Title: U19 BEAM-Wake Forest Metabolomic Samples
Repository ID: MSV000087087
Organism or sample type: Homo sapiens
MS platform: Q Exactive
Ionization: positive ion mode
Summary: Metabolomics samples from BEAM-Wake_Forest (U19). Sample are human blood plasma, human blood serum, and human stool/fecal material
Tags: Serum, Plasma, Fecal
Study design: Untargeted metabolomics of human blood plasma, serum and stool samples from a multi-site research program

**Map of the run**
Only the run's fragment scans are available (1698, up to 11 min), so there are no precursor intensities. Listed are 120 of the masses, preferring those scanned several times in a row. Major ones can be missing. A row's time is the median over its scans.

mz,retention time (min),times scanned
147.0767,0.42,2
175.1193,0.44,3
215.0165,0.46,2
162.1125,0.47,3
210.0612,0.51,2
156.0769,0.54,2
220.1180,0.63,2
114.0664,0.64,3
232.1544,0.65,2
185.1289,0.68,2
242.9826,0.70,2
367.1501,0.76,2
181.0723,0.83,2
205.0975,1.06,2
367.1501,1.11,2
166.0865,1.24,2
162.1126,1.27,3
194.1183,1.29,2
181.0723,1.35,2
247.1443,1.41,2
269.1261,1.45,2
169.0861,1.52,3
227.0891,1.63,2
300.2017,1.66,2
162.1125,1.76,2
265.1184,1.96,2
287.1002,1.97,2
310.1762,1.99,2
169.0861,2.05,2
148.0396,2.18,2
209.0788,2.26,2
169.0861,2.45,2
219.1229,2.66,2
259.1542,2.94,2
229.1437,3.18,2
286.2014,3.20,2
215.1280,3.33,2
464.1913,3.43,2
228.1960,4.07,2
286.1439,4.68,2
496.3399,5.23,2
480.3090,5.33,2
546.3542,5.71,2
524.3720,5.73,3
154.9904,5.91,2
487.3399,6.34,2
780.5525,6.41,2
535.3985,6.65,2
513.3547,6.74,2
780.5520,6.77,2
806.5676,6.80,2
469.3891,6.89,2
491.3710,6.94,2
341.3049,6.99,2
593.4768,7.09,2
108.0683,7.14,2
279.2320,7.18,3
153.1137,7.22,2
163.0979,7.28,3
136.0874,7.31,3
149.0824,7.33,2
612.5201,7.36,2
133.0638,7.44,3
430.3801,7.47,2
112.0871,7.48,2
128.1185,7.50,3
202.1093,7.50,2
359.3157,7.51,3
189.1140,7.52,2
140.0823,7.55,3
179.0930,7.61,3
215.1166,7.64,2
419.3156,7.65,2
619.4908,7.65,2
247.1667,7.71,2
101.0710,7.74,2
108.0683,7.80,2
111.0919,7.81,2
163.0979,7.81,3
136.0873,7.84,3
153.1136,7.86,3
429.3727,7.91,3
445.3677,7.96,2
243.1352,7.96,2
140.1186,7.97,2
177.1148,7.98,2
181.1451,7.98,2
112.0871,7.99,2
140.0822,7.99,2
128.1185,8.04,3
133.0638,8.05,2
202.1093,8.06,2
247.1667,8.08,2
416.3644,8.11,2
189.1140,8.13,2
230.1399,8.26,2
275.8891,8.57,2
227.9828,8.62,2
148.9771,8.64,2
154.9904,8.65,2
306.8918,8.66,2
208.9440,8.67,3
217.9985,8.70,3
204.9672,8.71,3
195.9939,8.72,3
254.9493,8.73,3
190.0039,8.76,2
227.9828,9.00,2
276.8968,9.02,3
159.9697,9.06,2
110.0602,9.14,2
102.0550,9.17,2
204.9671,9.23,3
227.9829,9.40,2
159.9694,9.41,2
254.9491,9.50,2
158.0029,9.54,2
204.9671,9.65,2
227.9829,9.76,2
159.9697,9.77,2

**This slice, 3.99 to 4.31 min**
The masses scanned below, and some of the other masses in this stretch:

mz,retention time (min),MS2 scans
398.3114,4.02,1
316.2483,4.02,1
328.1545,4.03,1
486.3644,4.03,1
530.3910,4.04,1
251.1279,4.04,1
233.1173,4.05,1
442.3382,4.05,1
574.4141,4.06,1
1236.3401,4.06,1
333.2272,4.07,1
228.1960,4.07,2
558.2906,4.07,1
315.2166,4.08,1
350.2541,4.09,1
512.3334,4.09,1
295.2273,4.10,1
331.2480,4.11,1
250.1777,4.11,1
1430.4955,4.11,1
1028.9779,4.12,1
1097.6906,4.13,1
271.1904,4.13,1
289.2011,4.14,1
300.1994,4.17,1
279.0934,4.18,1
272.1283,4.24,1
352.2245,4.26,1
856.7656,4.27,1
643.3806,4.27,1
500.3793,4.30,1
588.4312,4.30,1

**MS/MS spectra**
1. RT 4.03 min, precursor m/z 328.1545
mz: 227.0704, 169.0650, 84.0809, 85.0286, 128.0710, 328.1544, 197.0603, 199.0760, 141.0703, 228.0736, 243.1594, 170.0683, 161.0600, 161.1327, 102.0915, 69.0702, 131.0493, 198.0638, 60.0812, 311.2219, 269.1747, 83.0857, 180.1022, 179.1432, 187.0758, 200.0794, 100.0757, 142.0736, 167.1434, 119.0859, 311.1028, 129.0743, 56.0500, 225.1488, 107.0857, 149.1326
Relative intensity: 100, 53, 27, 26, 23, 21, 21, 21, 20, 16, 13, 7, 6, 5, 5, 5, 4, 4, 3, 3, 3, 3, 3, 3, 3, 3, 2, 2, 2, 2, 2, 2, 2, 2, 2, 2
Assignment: C19H22NO4+; most likely C19H21NO4 as [M+H]+. No structure assigned. Class: Benzodioxoles.

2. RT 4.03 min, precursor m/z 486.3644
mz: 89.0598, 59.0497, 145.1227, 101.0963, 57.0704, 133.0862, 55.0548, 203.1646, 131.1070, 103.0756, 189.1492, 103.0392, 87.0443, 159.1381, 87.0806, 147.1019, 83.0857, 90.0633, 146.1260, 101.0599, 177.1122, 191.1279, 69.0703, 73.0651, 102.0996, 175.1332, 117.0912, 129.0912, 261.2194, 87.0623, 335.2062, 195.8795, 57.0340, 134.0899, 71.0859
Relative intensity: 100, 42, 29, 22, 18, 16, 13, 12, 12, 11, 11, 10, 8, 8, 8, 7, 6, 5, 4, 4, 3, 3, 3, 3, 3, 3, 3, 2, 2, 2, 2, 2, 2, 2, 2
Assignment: C23H52NO9+; most likely C23H48O9 as [M+NH4]+. No structure assigned. Class: Organooxygen compounds.

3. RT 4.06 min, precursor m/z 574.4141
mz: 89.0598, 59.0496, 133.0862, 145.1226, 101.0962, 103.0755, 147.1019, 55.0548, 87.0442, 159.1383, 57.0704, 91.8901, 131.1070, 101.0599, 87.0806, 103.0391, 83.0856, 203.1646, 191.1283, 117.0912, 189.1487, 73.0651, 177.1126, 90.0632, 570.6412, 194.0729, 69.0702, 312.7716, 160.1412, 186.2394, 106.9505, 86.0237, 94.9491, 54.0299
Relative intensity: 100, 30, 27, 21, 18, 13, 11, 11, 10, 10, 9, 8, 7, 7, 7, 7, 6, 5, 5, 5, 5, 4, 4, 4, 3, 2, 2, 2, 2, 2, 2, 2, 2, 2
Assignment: C27H60NO11+; most likely C27H56O11 as [M+NH4]+. No structure assigned. Class: Organooxygen compounds.
Chance of each structure for C27H56O11 [M+NH4]+:
CCCCOCCOCCOCCOCCOCCOCCOCCOCCOCCOCCOC(C)C 0.21
CCCCOCCOCCOCCOCCOCCOCCOCCOCCOCCOCCOCCC 0.06
none of these 0.73

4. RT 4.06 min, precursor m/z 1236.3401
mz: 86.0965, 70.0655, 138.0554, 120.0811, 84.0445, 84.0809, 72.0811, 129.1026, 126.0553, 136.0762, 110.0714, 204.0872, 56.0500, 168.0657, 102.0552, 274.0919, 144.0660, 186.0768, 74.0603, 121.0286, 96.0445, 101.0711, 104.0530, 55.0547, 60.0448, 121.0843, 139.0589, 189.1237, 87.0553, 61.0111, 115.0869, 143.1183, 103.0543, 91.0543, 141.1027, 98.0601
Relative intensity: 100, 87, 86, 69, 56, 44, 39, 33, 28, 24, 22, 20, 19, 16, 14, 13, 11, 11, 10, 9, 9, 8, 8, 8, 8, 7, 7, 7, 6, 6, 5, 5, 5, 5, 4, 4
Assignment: Small ions: 138.0554 C7H8NO2+, 120.0811 C8H10N+, 86.0965 C5H12N+, 84.0445 C4H6NO+, 70.0655 C4H8N+. Commonly read as 120.0811 (phenylalanine immonium), 86.0965 (leucine or isoleucine immonium), 84.0445 (glutamate or glutamine fragment), though other structures fit. No formula scored well. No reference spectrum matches.

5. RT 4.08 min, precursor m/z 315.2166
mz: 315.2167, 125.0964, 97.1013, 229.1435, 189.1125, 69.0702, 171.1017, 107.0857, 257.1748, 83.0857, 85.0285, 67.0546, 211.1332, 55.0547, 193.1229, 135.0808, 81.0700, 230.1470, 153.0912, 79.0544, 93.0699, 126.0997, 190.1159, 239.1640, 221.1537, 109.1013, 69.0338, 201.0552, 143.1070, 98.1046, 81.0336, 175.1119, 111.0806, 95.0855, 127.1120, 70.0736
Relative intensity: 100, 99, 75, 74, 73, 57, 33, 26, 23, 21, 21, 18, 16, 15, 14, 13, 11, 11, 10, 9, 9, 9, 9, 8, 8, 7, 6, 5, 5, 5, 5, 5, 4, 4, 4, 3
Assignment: Ion formula probably C17H31O5+.

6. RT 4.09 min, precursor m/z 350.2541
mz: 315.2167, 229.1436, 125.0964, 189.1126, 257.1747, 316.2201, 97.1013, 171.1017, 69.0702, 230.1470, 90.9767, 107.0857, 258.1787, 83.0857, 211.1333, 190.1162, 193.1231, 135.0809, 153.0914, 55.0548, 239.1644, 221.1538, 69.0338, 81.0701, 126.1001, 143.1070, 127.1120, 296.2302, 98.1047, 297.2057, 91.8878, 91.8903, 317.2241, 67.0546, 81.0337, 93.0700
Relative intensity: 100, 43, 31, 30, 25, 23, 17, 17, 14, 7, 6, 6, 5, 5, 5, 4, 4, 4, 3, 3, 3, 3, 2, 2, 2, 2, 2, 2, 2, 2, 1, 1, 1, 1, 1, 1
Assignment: C17H36NO6+; most likely C17H32O6 as [M+NH4]+. No structure assigned.

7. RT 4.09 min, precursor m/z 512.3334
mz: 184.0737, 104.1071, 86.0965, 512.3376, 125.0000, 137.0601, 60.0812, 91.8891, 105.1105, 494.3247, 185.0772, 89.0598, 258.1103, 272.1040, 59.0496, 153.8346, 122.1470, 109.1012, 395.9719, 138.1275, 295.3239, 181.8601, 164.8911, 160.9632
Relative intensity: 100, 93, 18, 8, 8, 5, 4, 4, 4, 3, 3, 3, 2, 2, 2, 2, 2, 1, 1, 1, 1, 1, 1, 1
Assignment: A weak lead: LPC 16:0;O, C24H50NO8P, [M+H]+. This ion alone may not settle the call.

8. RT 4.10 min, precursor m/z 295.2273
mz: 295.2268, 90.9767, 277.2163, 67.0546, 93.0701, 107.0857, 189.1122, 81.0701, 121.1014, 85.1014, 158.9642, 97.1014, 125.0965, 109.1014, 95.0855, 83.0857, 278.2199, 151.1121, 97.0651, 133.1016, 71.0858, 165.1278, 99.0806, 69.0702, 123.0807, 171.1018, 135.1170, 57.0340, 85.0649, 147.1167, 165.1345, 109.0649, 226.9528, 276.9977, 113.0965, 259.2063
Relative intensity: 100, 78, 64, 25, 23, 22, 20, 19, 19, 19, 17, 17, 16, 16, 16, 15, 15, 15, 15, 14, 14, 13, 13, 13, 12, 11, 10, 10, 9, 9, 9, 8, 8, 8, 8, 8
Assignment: Precursor loses H2O to 277.2163. Ion formula C18H31O3+; adduct and structure open.

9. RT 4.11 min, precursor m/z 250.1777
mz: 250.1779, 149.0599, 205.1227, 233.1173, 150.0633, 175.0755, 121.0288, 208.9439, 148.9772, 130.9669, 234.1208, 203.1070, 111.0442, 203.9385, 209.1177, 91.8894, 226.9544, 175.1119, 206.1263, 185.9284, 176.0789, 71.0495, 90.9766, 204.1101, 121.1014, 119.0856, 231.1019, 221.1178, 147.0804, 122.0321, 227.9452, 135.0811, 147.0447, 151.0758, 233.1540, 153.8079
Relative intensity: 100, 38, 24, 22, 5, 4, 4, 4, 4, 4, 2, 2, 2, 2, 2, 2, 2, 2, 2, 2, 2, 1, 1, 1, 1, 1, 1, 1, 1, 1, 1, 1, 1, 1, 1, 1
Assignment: Ion formula C13H25NNaO2+; adduct and structure open. This ion alone may not settle the call.

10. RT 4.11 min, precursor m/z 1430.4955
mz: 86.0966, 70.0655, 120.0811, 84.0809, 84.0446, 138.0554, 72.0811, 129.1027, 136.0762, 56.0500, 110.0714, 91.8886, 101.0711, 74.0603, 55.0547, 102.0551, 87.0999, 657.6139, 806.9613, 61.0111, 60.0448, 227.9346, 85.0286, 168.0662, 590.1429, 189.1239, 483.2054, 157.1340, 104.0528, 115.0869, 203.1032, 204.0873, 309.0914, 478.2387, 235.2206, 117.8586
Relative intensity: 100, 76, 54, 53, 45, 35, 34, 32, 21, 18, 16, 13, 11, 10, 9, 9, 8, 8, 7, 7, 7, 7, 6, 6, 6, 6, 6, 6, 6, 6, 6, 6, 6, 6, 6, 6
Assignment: Small ions: 120.0811 C8H10N+, 86.0966 C5H12N+, 84.0809 C5H10N+, 84.0446 C4H6NO+, 70.0655 C4H8N+. Commonly read as 120.0811 (phenylalanine immonium), 86.0966 (leucine or isoleucine immonium), 84.0809 (lysine or pipecolate immonium), though other structures fit. No formula scored well. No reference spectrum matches.

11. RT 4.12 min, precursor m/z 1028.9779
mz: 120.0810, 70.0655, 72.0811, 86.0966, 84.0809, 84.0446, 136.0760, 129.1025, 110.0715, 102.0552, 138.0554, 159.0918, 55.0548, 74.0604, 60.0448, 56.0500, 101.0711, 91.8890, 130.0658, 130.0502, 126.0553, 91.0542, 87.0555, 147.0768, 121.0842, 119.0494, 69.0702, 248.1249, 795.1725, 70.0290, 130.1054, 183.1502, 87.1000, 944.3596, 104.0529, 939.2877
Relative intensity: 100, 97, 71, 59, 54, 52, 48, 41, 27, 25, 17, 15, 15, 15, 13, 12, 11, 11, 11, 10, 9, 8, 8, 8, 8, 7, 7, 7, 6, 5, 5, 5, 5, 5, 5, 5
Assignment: Small ions: 120.0810 C8H10N+, 86.0966 C5H12N+, 84.0809 C5H10N+, 72.0811 C4H10N+, 70.0655 C4H8N+. Commonly read as 120.0810 (phenylalanine immonium), 86.0966 (leucine or isoleucine immonium), 84.0809 (lysine or pipecolate immonium), though other structures fit. No formula scored well. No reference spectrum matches.

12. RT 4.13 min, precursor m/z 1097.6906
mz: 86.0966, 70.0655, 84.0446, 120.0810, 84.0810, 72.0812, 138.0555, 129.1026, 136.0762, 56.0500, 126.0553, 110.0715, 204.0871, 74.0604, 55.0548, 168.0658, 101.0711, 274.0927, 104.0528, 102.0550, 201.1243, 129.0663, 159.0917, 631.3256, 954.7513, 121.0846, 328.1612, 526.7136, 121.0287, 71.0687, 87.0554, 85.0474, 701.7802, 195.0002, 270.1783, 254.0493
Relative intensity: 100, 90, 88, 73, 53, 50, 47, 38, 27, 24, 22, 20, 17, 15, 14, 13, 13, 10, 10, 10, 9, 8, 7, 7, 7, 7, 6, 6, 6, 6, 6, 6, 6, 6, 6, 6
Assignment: Small ions: 120.0810 C8H10N+, 86.0966 C5H12N+, 84.0810 C5H10N+, 84.0446 C4H6NO+, 70.0655 C4H8N+. Commonly read as 120.0810 (phenylalanine immonium), 86.0966 (leucine or isoleucine immonium), 84.0810 (lysine or pipecolate immonium), though other structures fit. No formula scored well. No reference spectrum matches.

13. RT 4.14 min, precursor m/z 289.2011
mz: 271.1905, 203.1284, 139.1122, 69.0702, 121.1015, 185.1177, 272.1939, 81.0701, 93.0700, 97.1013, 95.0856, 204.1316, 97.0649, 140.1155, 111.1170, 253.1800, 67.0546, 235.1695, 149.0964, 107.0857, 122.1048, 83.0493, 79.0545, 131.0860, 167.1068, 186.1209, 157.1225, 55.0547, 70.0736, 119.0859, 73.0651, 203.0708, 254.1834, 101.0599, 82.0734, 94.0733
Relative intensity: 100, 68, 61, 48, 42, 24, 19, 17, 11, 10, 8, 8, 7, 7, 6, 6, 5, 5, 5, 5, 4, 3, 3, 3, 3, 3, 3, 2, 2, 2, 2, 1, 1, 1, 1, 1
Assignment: Precursor loses H2O to 271.1905. Tentatively neopentyl glycol sebacate, CC(C)(CO)COC(=O)CCCCCCCCC(=O)O (C15H28O5, [M+H]+).
Chance of each structure for C15H28O5 [M+H]+:
neopentyl glycol sebacate, CC(C)(CO)COC(=O)CCCCCCCCC(=O)O 0.51
10-(5-hydroxypentoxy)-10-oxodecanoic acid, O=C(O)CCCCCCCCC(=O)OCCCCCO 0.04
10-(4-hydroxypentoxy)-10-oxodecanoic acid, CC(O)CCCOC(=O)CCCCCCCCC(=O)O 0.04
none of these 0.41

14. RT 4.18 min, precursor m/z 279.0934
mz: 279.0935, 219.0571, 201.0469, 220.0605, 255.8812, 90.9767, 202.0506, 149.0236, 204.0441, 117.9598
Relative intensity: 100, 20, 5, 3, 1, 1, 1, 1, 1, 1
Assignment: Precursor loses C6H6 to 201.0469. Ion formula probably C18H16OP+.

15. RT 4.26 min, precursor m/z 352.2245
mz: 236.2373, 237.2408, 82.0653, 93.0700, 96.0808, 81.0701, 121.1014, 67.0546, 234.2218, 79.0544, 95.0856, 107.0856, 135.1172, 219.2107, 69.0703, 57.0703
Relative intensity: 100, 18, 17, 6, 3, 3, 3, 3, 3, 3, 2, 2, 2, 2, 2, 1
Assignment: Ion formula C16H35NO5P+; adduct and structure open. Some main peaks are unassigned, so the spectrum may be mixed.

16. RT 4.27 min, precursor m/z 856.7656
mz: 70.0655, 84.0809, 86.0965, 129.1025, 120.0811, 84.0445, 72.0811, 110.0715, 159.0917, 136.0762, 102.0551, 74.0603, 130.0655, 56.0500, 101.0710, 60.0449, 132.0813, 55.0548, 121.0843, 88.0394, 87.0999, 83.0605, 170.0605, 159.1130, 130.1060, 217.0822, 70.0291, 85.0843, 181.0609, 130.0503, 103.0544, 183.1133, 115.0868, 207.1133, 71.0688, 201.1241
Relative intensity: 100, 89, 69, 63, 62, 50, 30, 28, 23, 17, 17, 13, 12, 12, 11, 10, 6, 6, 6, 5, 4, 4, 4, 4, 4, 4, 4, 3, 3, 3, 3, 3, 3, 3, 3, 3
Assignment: Small ions: 129.1025 C6H13N2O+, 120.0811 C8H10N+, 86.0965 C5H12N+, 84.0809 C5H10N+, 70.0655 C4H8N+. Commonly read as 120.0811 (phenylalanine immonium), 86.0965 (leucine or isoleucine immonium), 84.0809 (lysine or pipecolate immonium), though other structures fit. No formula scored well. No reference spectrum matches.

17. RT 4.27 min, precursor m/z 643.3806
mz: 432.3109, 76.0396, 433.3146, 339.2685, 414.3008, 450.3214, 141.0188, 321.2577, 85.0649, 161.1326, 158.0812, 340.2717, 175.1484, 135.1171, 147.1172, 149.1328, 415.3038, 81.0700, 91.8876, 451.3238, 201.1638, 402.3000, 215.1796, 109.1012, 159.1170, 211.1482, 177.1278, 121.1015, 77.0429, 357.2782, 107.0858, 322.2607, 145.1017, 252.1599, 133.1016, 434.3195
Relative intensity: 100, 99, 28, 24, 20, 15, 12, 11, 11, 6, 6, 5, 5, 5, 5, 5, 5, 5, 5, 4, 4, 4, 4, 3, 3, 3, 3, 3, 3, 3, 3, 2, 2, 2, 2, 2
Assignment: Tentatively Glycochenodeoxycholic acid 3-glucuronide, CC(CCC(=O)NCC(=O)O)C1CCC2C3C(O)CC4CC(OC5OC(C(=O)O)C(O)C(O)C5O)CCC4(C)C3CCC12C or a related isomer (C32H51NO11, [M+NH4]+). Class: Steroids and steroid derivatives.
Chance of each structure for C32H51NO11 [M+NH4]+:
Glycochenodeoxycholic acid 3-glucuronide, CC(CCC(=O)NCC(=O)O)C1CCC2C3C(O)CC4CC(OC5OC(C(=O)O)C(O)C(O)C5O)CCC4(C)C3CCC12C 0.33
none of these 0.67

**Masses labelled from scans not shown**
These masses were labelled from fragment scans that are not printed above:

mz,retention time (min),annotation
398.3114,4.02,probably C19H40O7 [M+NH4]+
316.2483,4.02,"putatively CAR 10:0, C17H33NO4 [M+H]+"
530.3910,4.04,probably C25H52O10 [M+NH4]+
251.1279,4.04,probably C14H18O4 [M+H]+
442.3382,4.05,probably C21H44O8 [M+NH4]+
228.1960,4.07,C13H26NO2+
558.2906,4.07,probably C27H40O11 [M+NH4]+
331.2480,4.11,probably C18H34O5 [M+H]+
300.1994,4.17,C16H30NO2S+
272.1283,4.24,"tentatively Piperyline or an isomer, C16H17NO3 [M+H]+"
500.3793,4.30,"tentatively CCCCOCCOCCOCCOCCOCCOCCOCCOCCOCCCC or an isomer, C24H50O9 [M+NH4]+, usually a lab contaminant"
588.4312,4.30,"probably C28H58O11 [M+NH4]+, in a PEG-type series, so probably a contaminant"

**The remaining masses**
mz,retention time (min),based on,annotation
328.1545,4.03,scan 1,probably C19H21NO4 [M+H]+
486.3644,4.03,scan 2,probably C23H48O9 [M+NH4]+
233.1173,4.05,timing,probably [M+H-H2O]+ of the molecule that gives 251.1279 (C14H18O4)
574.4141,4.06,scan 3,probably C27H56O11 [M+NH4]+
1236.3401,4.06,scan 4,unassigned
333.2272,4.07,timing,probably [M+H]+ of the molecule that gives 350.2541 (C17H32O6)
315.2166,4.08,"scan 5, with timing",probably [M+H-H2O]+ of the molecule that gives 350.2541 (C17H32O6)
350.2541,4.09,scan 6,probably C17H32O6 [M+NH4]+
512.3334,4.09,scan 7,"tentatively LPC 16:0;O, C24H50NO8P [M+H]+"
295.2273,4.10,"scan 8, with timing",probably [M+H-2H2O]+ of the molecule that gives 331.2480 (C18H34O5)
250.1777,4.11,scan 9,probably C13H25NNaO2+
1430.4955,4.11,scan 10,unassigned
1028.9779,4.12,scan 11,unassigned
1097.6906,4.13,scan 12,unassigned
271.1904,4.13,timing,"probably [M+H-H2O]+ of the molecule that gives 289.2011 (tentatively neopentyl glycol sebacate), usually a lab contaminant"
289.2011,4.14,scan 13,"tentatively neopentyl glycol sebacate, C15H28O5 [M+H]+, usually a lab contaminant"
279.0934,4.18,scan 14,tentatively C18H16OP+
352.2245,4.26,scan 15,probably C16H35NO5P+ (the spectrum may be mixed)
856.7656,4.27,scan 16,unassigned
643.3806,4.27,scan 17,"tentatively Glycochenodeoxycholic acid 3-glucuronide or an isomer, C32H51NO11 [M+NH4]+"

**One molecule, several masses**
- At 4.04 min, 2 masses probably come from one molecule, C14H18O4: 251.1279 [M+H]+ and 233.1173 [M+H-H2O]+.
- At 4.09 min, 3 masses probably come from one molecule, C17H32O6: 350.2541 [M+NH4]+, 333.2272 [M+H]+ and 315.2166 [M+H-H2O]+.
- At 4.11 min, 2 masses probably come from one molecule, C18H34O5: 331.2480 [M+H]+ and 295.2273 [M+H-2H2O]+.
- At 4.14 min, 2 masses probably come from one molecule, tentatively neopentyl glycol sebacate (C15H28O5), usually a lab contaminant: 289.2011 [M+H]+ and 271.1904 [M+H-H2O]+.